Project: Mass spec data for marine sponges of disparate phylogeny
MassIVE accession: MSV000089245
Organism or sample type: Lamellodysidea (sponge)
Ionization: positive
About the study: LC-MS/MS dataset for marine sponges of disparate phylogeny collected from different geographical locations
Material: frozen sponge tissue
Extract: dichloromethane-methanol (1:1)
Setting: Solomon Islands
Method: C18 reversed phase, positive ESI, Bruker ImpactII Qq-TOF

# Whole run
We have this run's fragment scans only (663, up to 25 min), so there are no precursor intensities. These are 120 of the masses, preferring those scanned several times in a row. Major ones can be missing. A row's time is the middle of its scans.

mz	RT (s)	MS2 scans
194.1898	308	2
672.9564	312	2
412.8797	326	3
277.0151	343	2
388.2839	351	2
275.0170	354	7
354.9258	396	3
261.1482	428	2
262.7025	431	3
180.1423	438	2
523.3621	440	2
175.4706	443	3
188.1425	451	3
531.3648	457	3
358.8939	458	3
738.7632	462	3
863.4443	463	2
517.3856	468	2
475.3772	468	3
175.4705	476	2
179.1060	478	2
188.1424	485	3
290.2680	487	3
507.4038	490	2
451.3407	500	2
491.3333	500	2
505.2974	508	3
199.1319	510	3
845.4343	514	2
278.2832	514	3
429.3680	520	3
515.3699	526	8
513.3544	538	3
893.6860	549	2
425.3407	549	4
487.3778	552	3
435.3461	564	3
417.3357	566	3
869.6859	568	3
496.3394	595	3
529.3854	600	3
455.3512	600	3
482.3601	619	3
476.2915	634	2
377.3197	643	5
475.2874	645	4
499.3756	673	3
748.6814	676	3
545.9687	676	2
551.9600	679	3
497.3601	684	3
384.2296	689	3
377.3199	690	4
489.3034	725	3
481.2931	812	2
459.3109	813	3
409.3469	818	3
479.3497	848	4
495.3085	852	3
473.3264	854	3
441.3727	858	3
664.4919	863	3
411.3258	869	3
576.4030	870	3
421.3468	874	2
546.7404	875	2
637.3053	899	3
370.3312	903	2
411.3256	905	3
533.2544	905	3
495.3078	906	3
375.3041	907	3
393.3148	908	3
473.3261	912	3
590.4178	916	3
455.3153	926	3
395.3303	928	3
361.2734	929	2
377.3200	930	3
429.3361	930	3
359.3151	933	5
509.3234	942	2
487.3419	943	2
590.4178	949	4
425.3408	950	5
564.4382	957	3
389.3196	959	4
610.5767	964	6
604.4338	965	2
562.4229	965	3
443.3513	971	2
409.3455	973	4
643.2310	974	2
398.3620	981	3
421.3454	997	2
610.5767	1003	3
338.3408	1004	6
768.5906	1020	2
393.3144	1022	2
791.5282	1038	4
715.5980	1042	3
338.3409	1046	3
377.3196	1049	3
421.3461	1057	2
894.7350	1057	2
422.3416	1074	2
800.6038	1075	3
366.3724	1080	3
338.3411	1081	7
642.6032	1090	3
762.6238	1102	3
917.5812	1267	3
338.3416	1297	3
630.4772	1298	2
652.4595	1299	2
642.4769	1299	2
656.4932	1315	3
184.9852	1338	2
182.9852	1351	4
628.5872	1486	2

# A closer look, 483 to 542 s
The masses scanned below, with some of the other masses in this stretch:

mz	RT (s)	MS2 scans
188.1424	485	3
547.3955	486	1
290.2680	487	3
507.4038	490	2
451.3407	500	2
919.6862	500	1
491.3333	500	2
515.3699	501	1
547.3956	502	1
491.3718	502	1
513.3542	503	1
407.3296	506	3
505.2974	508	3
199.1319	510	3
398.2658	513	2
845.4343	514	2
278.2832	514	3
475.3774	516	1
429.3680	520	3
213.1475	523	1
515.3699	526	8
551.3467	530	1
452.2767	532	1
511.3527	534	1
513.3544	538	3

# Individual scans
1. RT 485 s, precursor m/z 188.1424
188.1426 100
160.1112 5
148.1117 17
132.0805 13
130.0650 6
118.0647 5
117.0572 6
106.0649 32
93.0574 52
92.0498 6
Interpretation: Likely formula C13H17N ([M+H]+, ion C13H18N+). Estimated probability 0.88.
Peak assignments: 188.1426 = C13H18N+ precursor; 160.1112 = C11H14N+; 148.1117 = C10H14N+; 132.0805 = C9H10N+; 130.0650 = C9H8N+; 118.0647 = C8H8N+; 117.0572 = C8H7N+•; 106.0649 = C7H8N+; 93.0574 = C6H7N+•; 92.0498 = C6H6N+

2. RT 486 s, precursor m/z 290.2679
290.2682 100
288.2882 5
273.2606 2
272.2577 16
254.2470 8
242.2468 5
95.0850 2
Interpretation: Likely formula C16H35NO3 ([M+H]+, ion C16H36NO3+). Estimated probability 0.84.
Peak assignments: 290.2682 = C16H36NO3+ precursor; 272.2577 = C16H34NO2+; 254.2470 = C16H32NO+; 242.2468 = C15H32NO+; 95.0850 = C7H11+

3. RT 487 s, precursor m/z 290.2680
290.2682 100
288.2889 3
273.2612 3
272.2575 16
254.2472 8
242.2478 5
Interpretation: Likely formula C16H35NO3 ([M+H]+, ion C16H36NO3+). Estimated probability 0.84.
Peak assignments: 290.2682 = C16H36NO3+ precursor; 272.2575 = C16H34NO2+; 254.2472 = C16H32NO+; 242.2478 = C15H32NO+

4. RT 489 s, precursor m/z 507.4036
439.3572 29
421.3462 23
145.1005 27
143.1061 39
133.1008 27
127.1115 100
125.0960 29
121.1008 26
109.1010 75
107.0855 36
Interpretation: Likely formula C31H54O5 ([M+H]+, ion C31H55O5+). Estimated probability 0.96.
Peak assignments: 439.3572 = C30H47O2+; 421.3462 = C30H45O+; 145.1005 = C11H13+; 143.1061 = C8H15O2+; 133.1008 = C10H13+; 127.1115 = C8H15O+; 125.0960 = C8H13O+; 121.1008 = C9H13+; 109.1010 = C8H13+; 107.0855 = C8H11+

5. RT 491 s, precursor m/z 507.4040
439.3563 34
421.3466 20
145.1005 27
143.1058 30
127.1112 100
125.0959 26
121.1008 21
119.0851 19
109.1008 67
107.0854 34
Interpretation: Likely formula C31H54O5 ([M+H]+, ion C31H55O5+). Estimated probability 0.96.
Peak assignments: 439.3563 = C30H47O2+; 421.3466 = C30H45O+; 145.1005 = C11H13+; 143.1058 = C8H15O2+; 127.1112 = C8H15O+; 125.0959 = C8H13O+; 121.1008 = C9H13+; 119.0851 = C9H11+; 109.1008 = C8H13+; 107.0854 = C8H11+

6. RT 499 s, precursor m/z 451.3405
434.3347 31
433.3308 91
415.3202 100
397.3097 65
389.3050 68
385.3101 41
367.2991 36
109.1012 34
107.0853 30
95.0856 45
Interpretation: Ion formula C27H47O5+; adduct and structure open. Estimated probability 1.00.
Peak assignments: 433.3308 = C27H45O4+; 415.3202 = C27H43O3+; 397.3097 = C27H41O2+; 389.3050 = C25H41O3+; 385.3101 = C26H41O2+; 367.2991 = C26H39O+; 109.1012 = C8H13+; 107.0853 = C8H11+; 95.0856 = C7H11+

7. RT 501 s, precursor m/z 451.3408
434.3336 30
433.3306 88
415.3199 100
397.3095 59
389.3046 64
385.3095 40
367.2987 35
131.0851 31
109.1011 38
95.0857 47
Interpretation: Ion formula C27H47O5+; adduct and structure open. Estimated probability 1.00.
Peak assignments: 433.3306 = C27H45O4+; 415.3199 = C27H43O3+; 397.3095 = C27H41O2+; 389.3046 = C25H41O3+; 385.3095 = C26H41O2+; 367.2987 = C26H39O+; 131.0851 = C10H11+; 109.1011 = C8H13+; 95.0857 = C7H11+

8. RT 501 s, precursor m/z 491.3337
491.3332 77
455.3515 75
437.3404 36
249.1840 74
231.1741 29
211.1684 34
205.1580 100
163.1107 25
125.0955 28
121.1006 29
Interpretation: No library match. No formula scored well. Fragments with one fitting formula: 121.1006 C9H13+.

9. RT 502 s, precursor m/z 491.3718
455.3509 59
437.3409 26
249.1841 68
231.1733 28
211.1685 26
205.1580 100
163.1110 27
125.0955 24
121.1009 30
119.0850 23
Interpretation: Ion formula C30H51O5+; adduct and structure open. Estimated probability 0.99.
Peak assignments: 455.3509 = C30H47O3+; 437.3409 = C30H45O2+; 249.1841 = C16H25O2+; 231.1733 = C16H23O+; 211.1685 = C13H23O2+; 205.1580 = C14H21O+; 163.1110 = C11H15O+; 125.0955 = C8H13O+; 121.1009 = C9H13+; 119.0850 = C9H11+

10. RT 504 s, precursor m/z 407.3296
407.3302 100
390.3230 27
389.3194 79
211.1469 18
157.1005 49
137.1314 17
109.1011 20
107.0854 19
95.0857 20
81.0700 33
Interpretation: Tentative composition C29H43O+. Estimated probability 0.78.
Peak assignments: 407.3302 = C29H43O+ precursor; 389.3194 = C29H41+; 211.1469 = C16H19+; 157.1005 = C12H13+; 137.1314 = C10H17+; 109.1011 = C8H13+; 107.0854 = C8H11+; 95.0857 = C7H11+; 81.0700 = C6H9+

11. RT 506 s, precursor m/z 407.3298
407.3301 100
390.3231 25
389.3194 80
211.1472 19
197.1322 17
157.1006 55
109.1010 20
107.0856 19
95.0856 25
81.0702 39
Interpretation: Tentative composition C29H43O+. Estimated probability 0.78.
Peak assignments: 407.3301 = C29H43O+ precursor; 389.3194 = C29H41+; 211.1472 = C16H19+; 197.1322 = C15H17+; 157.1006 = C12H13+; 109.1010 = C8H13+; 107.0856 = C8H11+; 95.0856 = C7H11+; 81.0702 = C6H9+

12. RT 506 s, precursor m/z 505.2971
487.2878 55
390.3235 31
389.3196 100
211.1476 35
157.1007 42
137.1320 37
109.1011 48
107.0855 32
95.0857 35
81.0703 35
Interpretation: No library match. No formula scored well. Losses from the precursor: H2O to 487.2878. Fragments with one fitting formula: 157.1007 C12H13+, 137.1320 C10H17+, 109.1011 C8H13+, 107.0855 C8H11+, 95.0857 C7H11+, 81.0703 C6H9+.

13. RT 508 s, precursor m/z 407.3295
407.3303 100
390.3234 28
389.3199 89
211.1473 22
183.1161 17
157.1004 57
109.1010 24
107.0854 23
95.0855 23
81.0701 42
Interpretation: Tentative composition C29H43O+. Estimated probability 0.78.
Peak assignments: 407.3303 = C29H43O+ precursor; 389.3199 = C29H41+; 211.1473 = C16H19+; 183.1161 = C14H15+; 157.1004 = C12H13+; 109.1010 = C8H13+; 107.0854 = C8H11+; 95.0855 = C7H11+; 81.0701 = C6H9+

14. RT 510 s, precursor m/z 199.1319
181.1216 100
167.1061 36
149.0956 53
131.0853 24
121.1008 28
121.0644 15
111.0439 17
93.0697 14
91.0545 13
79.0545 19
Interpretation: Ion formula C11H19O3+; adduct and structure open. Estimated probability 1.00.
Peak assignments: 181.1216 = C11H17O2+; 167.1061 = C10H15O2+; 149.0956 = C10H13O+; 131.0853 = C10H11+; 121.1008 = C9H13+; 121.0644 = C8H9O+; 111.0439 = C6H7O2+; 93.0697 = C7H9+; 91.0545 = C7H7+; 79.0545 = C6H7+

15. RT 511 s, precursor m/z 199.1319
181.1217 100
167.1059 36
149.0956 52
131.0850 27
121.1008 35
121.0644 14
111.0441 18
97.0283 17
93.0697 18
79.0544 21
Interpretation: Ion formula C11H19O3+; adduct and structure open. Estimated probability 1.00.
Peak assignments: 181.1217 = C11H17O2+; 167.1059 = C10H15O2+; 149.0956 = C10H13O+; 131.0850 = C10H11+; 121.1008 = C9H13+; 121.0644 = C8H9O+; 111.0441 = C6H7O2+; 97.0283 = C5H5O2+; 93.0697 = C7H9+; 79.0544 = C6H7+

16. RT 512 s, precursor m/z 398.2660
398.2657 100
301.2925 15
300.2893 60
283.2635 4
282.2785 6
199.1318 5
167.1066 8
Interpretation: Likely formula C18H40NO6P ([M+H]+, ion C18H41NO6P+). Estimated probability 0.74.
Peak assignments: 398.2657 = C18H41NO6P+ precursor; 300.2893 = C18H38NO2+; 199.1318 = C11H19O3+; 167.1066 = C10H15O2+

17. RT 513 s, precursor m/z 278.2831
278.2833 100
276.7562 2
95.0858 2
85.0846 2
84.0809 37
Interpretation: Ion formula C19H36N+; adduct and structure open. This scan alone may not settle the call. Estimated probability 0.96.
Chance of each structure for C19H35N [M+H]+: Perhexiline, C1CCC(C(CC2CCCCN2)C2CCCCC2)CC1 0.16; C=CCCCCCCCC1CCC2CCCCC(C)N12 0.07; 277D 2,5-Pyrrolidine trans, C=CCCCCCCCC1CCC(CCCCC=C)N1 0.04; none of these 0.73
Peak assignments: 278.2833 = C19H36N+ precursor; 95.0858 = C7H11+; 84.0809 = C5H10N+

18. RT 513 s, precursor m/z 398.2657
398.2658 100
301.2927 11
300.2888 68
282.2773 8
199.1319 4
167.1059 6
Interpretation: Likely formula C18H40NO6P ([M+H]+, ion C18H41NO6P+). Estimated probability 0.74.
Peak assignments: 398.2658 = C18H41NO6P+ precursor; 300.2888 = C18H38NO2+; 199.1319 = C11H19O3+; 167.1059 = C10H15O2+

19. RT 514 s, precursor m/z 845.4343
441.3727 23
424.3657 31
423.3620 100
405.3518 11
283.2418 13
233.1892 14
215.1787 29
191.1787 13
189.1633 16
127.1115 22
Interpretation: Tentative composition C42H69O15S+. Estimated probability 0.70.
Peak assignments: 441.3727 = C30H49O2+; 423.3620 = C30H47O+; 405.3518 = C30H45+; 283.2418 = C21H31+; 233.1892 = C16H25O+; 215.1787 = C16H23+; 191.1787 = C14H23+; 189.1633 = C14H21+; 127.1115 = C8H15O+

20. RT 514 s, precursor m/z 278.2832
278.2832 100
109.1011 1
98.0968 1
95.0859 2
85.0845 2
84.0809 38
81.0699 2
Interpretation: Ion formula C19H36N+; adduct and structure open. Estimated probability 1.00.
Chance of each structure for C19H35N [M+H]+: Perhexiline, C1CCC(C(CC2CCCCN2)C2CCCCC2)CC1 0.18; C=CCCCCCCCC1CCC2CCCCC(C)N12 0.08; 277D 2,5-Pyrrolidine trans, C=CCCCCCCCC1CCC(CCCCC=C)N1 0.05; none of these 0.69
Peak assignments: 278.2832 = C19H36N+ precursor; 95.0859 = C7H11+; 84.0809 = C5H10N+; 81.0699 = C6H9+

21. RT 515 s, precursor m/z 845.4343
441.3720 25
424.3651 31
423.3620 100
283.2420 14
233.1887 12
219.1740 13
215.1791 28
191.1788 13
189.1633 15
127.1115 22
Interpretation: Tentative composition C42H69O15S+. Estimated probability 0.70.
Peak assignments: 441.3720 = C30H49O2+; 423.3620 = C30H47O+; 283.2420 = C21H31+; 233.1887 = C16H25O+; 219.1740 = C15H23O+; 215.1791 = C16H23+; 191.1788 = C14H23+; 189.1633 = C14H21+; 127.1115 = C8H15O+

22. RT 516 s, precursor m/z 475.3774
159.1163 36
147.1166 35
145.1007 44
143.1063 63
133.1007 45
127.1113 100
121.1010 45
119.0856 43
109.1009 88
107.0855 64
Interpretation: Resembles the [M+H-H2O]+ spectrum of Panaxatriol (CC1(C)CCCC(C)(C2CCC3(C)C2C(O)CC2C4(C)CCC(O)C(C)(C)C4C(O)CC23C)O1, m/z 459.3833); the precursor differs by +O. That gives C30H51O4+. The formula is firmer than the structure.
Peak assignments: 159.1163 = C12H15+; 147.1166 = C11H15+; 145.1007 = C11H13+; 143.1063 = C8H15O2+; 133.1007 = C10H13+; 127.1113 = C8H15O+; 121.1010 = C9H13+; 119.0856 = C9H11+; 109.1009 = C8H13+; 107.0855 = C8H11+

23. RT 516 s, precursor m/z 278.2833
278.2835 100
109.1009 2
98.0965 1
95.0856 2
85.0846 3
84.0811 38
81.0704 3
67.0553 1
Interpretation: Ion formula C19H36N+; adduct and structure open. Estimated probability 1.00.
Peak assignments: 278.2835 = C19H36N+ precursor; 95.0856 = C7H11+; 84.0811 = C5H10N+; 81.0704 = C6H9+

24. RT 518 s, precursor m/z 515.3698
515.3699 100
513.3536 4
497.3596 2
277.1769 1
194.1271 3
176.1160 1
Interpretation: Tentative composition C30H52NaO5+. Estimated probability 0.68.
Chance of each structure for C30H52O5 [M+Na]+: CC(C)=CCCC(C)=CCCC(C)(O)C1CCC(C2(C)CCC(C3(C)CCC(C(C)(C)O)O3)O2)O1 0.19; none of these 0.81
Peak assignments: 515.3699 = C30H52NaO5+ precursor; 497.3596 = C30H50NaO4+; 277.1769 = C15H26NaO3+

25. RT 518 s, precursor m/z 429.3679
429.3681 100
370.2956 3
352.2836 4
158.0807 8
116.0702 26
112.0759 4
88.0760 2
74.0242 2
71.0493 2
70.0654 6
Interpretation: Tentative composition C24H49N2O4+. Estimated probability 0.70. Likely class: Carboxylic acids and derivatives.
Peak assignments: 429.3681 = C24H49N2O4+ precursor; 370.2956 = C21H40NO4+; 352.2836 = C21H38NO3+; 158.0807 = C7H12NO3+; 116.0702 = C5H10NO2+; 112.0759 = C6H10NO+; 88.0760 = C4H10NO+; 74.0242 = C2H4NO2+; 71.0493 = C4H7O+; 70.0654 = C4H8N+

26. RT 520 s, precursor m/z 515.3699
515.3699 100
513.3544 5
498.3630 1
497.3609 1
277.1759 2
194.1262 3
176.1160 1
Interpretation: Tentative composition C30H52NaO5+.

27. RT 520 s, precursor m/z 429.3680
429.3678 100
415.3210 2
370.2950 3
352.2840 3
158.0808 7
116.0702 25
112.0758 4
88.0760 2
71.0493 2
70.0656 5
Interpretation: Tentative composition C24H49N2O4+. Estimated probability 0.70. Likely class: Carboxylic acids and derivatives.
Peak assignments: 429.3678 = C24H49N2O4+ precursor; 370.2950 = C21H40NO4+; 352.2840 = C21H38NO3+; 158.0808 = C7H12NO3+; 116.0702 = C5H10NO2+; 112.0758 = C6H10NO+; 88.0760 = C4H10NO+; 71.0493 = C4H7O+; 70.0656 = C4H8N+

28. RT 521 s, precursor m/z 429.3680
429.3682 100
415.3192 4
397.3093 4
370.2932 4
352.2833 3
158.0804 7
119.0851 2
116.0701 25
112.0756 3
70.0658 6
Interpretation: Tentative composition C24H49N2O4+. Estimated probability 0.70.
Peak assignments: 429.3682 = C24H49N2O4+ precursor; 370.2932 = C21H40NO4+; 352.2833 = C21H38NO3+; 158.0804 = C7H12NO3+; 119.0851 = C9H11+; 116.0701 = C5H10NO2+; 112.0756 = C6H10NO+; 70.0658 = C4H8N+

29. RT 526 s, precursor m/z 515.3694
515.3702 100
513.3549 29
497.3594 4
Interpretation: Tentative composition C30H52NaO5+. This scan alone may not settle the call.

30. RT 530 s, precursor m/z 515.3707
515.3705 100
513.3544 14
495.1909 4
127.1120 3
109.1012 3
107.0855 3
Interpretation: Tentative composition C30H52NaO5+.

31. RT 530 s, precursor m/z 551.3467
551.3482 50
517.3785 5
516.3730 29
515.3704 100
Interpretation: Tentative composition C36H52ClS+. Estimated probability 0.77.
Peak assignments: 551.3482 = C36H52ClS+ precursor; 515.3704 = C36H51S+

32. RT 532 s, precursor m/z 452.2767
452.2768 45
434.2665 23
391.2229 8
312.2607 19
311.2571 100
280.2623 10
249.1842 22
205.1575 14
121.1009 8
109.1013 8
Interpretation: Lipid: LPE 16:1 (C21H42NO7P, [M+H]+).
Peak assignments: 452.2768 = C21H43NO7P+ precursor; 434.2665 = C21H41NO6P+; 391.2229 = C19H36O6P+; 311.2571 = C19H35O3+; 280.2623 = C18H34NO+; 205.1575 = C14H21O+; 121.1009 = C9H13+; 109.1013 = C8H13+

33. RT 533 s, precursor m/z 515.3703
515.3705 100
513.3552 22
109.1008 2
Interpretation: Tentative composition C30H52NaO5+. This scan alone may not settle the call.

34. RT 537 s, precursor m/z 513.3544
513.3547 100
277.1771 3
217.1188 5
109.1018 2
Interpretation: Ion formula C30H50NaO5+; adduct and structure open. Estimated probability 0.92.
Peak assignments: 513.3547 = C30H50NaO5+ precursor; 277.1771 = C15H26NaO3+; 217.1188 = C12H18NaO2+; 109.1018 = C8H13+

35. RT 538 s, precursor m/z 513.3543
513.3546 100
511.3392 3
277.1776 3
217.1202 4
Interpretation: Ion formula C30H50NaO5+; adduct and structure open. Estimated probability 0.91.
Peak assignments: 513.3546 = C30H50NaO5+ precursor; 277.1776 = C15H26NaO3+; 217.1202 = C12H18NaO2+

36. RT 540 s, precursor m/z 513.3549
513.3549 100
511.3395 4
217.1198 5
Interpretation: Ion formula C27H49N2O7+; adduct and structure open. This scan alone may not settle the call.

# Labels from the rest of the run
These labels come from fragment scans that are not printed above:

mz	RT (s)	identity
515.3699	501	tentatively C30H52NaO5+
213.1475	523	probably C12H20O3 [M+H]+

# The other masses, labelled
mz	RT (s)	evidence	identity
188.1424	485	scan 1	probably C13H17N [M+H]+
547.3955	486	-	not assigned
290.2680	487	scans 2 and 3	probably C16H35NO3 [M+H]+
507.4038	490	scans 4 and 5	probably C31H54O5 [M+H]+
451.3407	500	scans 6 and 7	C27H47O5+
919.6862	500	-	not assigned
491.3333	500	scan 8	not assigned
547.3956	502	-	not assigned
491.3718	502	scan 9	C30H51O5+
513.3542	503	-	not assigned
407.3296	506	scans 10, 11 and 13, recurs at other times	tentatively C29H43O+ (perhaps background, or a peak's tail)
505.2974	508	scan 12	not assigned
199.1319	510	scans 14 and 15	C11H19O3+
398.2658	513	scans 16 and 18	probably C18H40NO6P [M+H]+
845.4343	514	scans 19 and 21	tentatively C42H69O15S+
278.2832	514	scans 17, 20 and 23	probably C19H36N+
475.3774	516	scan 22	C30H51O4+
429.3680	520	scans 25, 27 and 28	tentatively C24H49N2O4+
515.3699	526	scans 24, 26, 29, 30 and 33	tentatively C30H52NaO5+
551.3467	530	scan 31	tentatively C36H52ClS+
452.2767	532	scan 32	LPE 16:1, C21H42NO7P [M+H]+
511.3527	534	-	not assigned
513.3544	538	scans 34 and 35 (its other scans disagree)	C30H50NaO5+